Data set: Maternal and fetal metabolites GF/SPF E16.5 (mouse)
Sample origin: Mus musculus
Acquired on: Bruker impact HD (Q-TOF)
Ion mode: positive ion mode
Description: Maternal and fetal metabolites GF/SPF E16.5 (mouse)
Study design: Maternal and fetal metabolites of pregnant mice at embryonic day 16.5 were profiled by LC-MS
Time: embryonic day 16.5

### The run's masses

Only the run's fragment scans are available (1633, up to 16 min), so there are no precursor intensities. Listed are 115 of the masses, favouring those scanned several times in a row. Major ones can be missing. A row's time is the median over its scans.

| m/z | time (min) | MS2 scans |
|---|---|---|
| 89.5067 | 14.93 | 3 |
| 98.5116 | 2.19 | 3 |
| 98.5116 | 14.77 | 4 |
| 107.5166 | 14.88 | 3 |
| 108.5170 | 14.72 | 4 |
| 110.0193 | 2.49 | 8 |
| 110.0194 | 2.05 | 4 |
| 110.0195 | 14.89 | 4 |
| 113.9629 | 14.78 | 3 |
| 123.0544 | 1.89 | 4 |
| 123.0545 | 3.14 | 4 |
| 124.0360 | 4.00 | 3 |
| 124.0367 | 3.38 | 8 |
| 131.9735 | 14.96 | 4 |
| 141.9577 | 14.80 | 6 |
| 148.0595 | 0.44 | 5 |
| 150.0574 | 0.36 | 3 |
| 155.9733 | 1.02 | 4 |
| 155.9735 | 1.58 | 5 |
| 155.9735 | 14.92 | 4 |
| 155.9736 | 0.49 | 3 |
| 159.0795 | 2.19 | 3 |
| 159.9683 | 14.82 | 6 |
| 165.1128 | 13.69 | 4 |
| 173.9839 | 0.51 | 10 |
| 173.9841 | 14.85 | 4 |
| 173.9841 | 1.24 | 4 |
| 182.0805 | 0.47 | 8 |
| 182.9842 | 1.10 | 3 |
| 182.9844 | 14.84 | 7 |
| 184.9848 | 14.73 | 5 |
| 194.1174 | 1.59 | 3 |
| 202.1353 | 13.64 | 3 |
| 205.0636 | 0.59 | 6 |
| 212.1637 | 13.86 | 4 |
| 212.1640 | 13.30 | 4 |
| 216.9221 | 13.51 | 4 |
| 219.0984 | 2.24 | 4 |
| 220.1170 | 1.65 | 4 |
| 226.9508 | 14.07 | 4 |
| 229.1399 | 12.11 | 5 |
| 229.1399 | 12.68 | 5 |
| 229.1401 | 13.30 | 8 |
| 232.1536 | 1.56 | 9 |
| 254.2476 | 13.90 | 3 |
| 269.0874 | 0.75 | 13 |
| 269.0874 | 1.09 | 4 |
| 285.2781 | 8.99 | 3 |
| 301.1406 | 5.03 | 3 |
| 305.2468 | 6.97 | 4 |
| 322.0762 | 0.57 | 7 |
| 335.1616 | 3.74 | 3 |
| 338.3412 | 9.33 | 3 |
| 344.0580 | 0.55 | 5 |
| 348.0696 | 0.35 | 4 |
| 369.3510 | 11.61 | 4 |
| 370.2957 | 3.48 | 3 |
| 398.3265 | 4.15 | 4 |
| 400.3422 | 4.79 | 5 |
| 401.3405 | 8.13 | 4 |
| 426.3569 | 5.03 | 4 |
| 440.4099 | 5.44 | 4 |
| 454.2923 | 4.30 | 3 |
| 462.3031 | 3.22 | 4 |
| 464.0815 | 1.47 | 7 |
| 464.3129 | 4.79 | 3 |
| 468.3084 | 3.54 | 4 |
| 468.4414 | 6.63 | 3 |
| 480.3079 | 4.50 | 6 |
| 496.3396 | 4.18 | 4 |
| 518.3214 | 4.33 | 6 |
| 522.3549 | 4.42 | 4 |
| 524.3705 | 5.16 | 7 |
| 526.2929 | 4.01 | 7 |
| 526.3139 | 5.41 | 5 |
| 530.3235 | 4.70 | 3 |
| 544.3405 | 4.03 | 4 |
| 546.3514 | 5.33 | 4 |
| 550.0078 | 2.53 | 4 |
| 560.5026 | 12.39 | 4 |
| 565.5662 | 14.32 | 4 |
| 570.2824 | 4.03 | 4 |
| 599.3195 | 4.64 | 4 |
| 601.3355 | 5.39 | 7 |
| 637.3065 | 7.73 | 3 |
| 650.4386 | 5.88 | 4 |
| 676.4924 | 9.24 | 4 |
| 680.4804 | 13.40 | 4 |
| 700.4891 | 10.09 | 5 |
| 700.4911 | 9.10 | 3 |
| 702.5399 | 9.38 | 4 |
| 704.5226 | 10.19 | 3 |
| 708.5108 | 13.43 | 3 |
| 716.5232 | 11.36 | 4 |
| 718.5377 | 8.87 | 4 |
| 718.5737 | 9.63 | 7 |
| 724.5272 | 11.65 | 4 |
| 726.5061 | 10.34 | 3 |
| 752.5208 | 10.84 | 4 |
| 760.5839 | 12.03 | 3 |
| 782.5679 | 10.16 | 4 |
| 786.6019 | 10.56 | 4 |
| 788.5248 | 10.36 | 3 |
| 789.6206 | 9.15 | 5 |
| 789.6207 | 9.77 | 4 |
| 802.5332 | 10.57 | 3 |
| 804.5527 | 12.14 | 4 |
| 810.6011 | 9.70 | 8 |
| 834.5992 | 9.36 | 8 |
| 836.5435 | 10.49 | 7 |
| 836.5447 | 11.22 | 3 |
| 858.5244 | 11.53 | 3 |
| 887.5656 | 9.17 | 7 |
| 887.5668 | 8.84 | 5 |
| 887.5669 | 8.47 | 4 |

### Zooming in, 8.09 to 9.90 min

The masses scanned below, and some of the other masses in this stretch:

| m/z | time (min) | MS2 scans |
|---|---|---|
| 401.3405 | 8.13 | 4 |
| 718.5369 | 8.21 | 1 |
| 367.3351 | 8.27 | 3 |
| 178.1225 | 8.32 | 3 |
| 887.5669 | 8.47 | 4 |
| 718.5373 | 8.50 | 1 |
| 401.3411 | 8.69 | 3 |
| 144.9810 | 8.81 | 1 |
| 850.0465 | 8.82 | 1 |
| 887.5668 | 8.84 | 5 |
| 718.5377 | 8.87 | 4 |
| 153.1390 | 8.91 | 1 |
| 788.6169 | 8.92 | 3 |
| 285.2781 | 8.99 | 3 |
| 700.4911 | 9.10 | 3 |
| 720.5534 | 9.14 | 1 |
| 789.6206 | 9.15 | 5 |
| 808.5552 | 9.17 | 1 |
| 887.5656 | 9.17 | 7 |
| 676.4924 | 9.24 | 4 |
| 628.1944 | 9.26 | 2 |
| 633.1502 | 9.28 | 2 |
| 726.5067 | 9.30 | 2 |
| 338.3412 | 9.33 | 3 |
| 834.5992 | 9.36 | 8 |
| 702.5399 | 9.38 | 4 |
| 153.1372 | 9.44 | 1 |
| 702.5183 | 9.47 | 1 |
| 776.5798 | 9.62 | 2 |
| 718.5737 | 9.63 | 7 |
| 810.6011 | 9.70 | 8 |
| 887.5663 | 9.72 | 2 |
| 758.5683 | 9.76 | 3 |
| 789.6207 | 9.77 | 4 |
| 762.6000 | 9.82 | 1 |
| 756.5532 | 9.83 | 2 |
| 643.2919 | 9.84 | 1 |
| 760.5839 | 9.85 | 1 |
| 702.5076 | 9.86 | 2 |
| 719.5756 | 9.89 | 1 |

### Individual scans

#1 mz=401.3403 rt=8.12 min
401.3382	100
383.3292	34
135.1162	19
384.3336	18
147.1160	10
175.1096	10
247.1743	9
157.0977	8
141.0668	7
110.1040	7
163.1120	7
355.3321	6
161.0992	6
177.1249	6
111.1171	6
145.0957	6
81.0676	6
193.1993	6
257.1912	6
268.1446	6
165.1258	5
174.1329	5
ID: Ion formula C27H45O2+; adduct and structure open.

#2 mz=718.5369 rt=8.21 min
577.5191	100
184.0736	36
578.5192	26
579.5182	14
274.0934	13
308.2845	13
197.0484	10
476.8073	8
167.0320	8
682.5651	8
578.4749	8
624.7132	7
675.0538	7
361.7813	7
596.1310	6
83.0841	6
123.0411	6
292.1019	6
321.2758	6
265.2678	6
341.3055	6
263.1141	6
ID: Ion formula C39H77NO8P+; adduct and structure open. Class: Glycerophospholipids.
Annotated peaks: 578.4749 = C35H64NO5+ | 577.5191 = C37H69O4+ | 321.2758 = C21H37O2+

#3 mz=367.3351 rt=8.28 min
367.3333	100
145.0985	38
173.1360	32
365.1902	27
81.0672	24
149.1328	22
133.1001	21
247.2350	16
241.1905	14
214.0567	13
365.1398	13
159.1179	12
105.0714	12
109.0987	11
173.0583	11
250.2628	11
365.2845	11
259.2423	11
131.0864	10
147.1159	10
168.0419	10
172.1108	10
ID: Tentative composition C27H43+. Much of the strong signal is not assigned to this ion.

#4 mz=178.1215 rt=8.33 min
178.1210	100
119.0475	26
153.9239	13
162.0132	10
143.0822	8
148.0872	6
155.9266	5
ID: Ion formula C11H16NO+; adduct and structure open. A better scan would help confirm this.

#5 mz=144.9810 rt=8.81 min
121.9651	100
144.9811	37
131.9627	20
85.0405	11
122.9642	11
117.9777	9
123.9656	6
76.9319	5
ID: Likely inorganic or metal-containing ion.

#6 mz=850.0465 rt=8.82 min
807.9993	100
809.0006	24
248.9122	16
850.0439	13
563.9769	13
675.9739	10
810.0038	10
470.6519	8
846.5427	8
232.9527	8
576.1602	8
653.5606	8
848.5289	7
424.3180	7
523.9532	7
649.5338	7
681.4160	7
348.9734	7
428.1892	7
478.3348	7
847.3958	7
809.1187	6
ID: Mass differences fit C3H6 to 807.9993.

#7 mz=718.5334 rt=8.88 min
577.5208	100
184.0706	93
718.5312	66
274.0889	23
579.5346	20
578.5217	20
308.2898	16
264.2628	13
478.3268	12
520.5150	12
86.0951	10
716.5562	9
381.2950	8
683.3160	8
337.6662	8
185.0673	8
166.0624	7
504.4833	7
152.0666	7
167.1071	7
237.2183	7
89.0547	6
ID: Ion formula C39H77NO8P+; adduct and structure open. A better scan would help confirm this.

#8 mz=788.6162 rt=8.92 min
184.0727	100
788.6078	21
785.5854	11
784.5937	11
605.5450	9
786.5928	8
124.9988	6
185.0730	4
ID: C44H87NO8P+; most likely C44H86NO8P as [M+H]+. No structure assigned. Class: Glycerophospholipids.
Annotated peaks: 788.6078 = C44H87NO8P+ precursor | 605.5450 = C39H73O4+ | 184.0727 = C5H15NO4P+ | 124.9988 = C2H6O4P+

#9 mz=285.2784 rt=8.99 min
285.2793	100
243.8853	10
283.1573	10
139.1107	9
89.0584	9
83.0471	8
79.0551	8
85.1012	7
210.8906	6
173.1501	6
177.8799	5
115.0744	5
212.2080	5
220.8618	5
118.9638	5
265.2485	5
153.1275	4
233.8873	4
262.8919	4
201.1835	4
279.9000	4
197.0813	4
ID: Tentative composition C18H37O2+.

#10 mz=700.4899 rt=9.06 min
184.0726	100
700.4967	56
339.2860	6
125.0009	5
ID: Lipid: PC 30:3 (C38H70NO8P, [M+H]+).
Annotated peaks: 184.0726 = C5H15NO4P+

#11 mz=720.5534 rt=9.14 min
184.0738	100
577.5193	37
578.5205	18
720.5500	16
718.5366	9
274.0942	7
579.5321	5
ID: Formula only (level 4): ion C39H79NO8P+; adduct uncertain.
Annotated peaks: 720.5500 = C39H79NO8P+ precursor | 579.5321 = C37H71O4+ | 577.5193 = C37H69O4+

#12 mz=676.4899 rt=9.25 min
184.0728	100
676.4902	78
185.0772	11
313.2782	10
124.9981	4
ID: Lipid: PC 28:1 (C36H70NO8P, [M+H]+).
Annotated peaks: 676.4902 = C36H71NO8P+ precursor | 184.0728 = C5H15NO4P+

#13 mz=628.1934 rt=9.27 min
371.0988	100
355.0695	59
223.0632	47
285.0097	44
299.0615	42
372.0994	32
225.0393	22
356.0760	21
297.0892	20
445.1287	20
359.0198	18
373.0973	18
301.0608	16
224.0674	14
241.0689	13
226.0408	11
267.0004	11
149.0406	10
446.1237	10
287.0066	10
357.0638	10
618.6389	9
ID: Likely siloxane background ion. A better scan would help confirm this.

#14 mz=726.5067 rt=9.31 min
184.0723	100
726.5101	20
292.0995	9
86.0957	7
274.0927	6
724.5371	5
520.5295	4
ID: PC 32:4, C40H72NO8P, [M+H]+; phosphatidylcholine by its class-specific fragments.
Annotated peaks: 726.5101 = C40H73NO8P+ precursor | 184.0723 = C5H15NO4P+ | 86.0957 = C5H12N+

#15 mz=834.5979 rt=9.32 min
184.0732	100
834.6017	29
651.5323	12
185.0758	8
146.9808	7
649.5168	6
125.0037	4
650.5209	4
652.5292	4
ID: Probably PC 40:6, C48H84NO8P, as [M+H]+.
Annotated peaks: 834.6017 = C48H85NO8P+ precursor | 652.5292 = C42H70NO4+ | 184.0732 = C5H15NO4P+

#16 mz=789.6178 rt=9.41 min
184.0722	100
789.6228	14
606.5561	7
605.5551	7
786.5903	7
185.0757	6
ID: Tentatively the lipid PC 36:1 (C44H86NO8P, [M+H]+). What was isolated is the M+1 isotope of that ion.

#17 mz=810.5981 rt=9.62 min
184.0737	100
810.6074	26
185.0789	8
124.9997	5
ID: PC 38:4, C46H84NO8P, [M+H]+; phosphatidylcholine by its class-specific fragments. Sum composition; the individual chains are not resolved.
Annotated peaks: 124.9997 = C2H6O4P+

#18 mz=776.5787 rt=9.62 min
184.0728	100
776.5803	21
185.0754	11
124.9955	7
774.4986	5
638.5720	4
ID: Tentatively the lipid PC 34:1;O (C42H82NO9P, [M+H]+).
Annotated peaks: 776.5803 = C42H83NO9P+ precursor | 184.0728 = C5H15NO4P+

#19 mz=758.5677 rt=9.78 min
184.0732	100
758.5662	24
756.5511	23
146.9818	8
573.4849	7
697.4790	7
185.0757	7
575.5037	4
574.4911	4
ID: C42H81NO8P+; most likely C42H80NO8P as [M+H]+. No structure assigned. Class: Glycerophospholipids.
Annotated peaks: 758.5662 = C42H81NO8P+ precursor | 574.4911 = C33H69NO4P+ | 573.4849 = C37H65O4+ | 184.0732 = C5H15NO4P+

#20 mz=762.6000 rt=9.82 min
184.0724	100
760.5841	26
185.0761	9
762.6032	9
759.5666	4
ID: Lipid: PC 34:0 (C42H84NO8P, [M+H]+).
Annotated peaks: 762.6032 = C42H85NO8P+ precursor | 184.0724 = C5H15NO4P+

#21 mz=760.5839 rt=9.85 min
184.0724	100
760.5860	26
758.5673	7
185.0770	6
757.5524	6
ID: C42H83NO8P+; most likely C42H82NO8P as [M+H]+. No structure assigned. Class: Glycerophospholipids.
Annotated peaks: 760.5860 = C42H83NO8P+ precursor | 184.0724 = C5H15NO4P+

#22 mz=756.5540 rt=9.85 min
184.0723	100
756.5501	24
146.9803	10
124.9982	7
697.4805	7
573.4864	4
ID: C42H79NO8P+; most likely C42H78NO8P as [M+H]+. No structure assigned. Class: Glycerophospholipids. A better scan would help confirm this.
Annotated peaks: 756.5501 = C42H79NO8P+ precursor | 697.4805 = C39H70O8P+ (C3H9N lost) | 573.4864 = C37H65O4+ | 184.0723 = C5H15NO4P+

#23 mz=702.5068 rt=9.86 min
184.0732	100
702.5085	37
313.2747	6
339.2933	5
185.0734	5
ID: PC 30:2, C38H72NO8P, [M+H]+; phosphatidylcholine by its class-specific fragments.
Annotated peaks: 702.5085 = C38H73NO8P+ precursor | 184.0732 = C5H15NO4P+

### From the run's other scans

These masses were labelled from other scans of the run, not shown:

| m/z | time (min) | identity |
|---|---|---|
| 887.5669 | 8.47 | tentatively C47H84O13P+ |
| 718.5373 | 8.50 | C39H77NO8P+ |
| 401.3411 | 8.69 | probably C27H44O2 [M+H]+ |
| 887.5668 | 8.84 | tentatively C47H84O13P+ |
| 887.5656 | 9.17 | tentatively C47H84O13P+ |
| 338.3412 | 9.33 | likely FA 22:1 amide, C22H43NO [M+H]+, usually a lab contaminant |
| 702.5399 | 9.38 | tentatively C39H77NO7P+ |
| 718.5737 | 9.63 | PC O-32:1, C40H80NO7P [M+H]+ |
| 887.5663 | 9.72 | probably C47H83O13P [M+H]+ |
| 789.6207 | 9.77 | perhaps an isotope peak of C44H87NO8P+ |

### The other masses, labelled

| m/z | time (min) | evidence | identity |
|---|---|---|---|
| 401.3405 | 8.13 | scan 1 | probably C27H45O2+ |
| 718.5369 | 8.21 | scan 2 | C39H77NO8P+ |
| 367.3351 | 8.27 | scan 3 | tentatively C27H43+ (the spectrum may be mixed) |
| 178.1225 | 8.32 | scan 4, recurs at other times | probably C11H16NO+ (perhaps background, or a peak's tail) |
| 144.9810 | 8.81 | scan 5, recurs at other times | probably an inorganic or metal-containing ion (perhaps background, or a peak's tail) |
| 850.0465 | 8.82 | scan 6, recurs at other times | no label (perhaps background, or a peak's tail) |
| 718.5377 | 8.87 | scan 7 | probably C39H77NO8P+ |
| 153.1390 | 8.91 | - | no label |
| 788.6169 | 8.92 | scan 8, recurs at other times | probably C44H86NO8P [M+H]+ (perhaps background, or a peak's tail) |
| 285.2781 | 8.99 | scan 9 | tentatively C18H37O2+ |
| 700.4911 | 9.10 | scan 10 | PC 30:3, C38H70NO8P [M+H]+ |
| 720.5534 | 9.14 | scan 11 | C39H79NO8P+ |
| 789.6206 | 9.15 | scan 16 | perhaps an isotope peak of C44H87NO8P+ |
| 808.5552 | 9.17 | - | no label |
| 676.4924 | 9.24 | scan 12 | PC 28:1, C36H70NO8P [M+H]+ |
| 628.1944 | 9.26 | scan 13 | probably a siloxane background ion |
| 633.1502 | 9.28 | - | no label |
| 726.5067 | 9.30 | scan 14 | PC 32:4, C40H72NO8P [M+H]+ |
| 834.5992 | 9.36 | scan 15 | likely PC 40:6, C48H84NO8P [M+H]+ |
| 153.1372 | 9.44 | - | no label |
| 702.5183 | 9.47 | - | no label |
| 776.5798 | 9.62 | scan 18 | tentatively PC 34:1;O, C42H82NO9P [M+H]+ |
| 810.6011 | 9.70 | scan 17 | PC 38:4, C46H84NO8P [M+H]+ |
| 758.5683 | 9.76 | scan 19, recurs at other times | probably C42H80NO8P [M+H]+ (perhaps background, or a peak's tail) |
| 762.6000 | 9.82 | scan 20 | PC 34:0, C42H84NO8P [M+H]+ |
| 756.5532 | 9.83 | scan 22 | probably C42H78NO8P [M+H]+ |
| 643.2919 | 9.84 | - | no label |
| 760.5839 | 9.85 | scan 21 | probably C42H82NO8P [M+H]+ |
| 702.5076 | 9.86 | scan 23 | PC 30:2, C38H72NO8P [M+H]+ |
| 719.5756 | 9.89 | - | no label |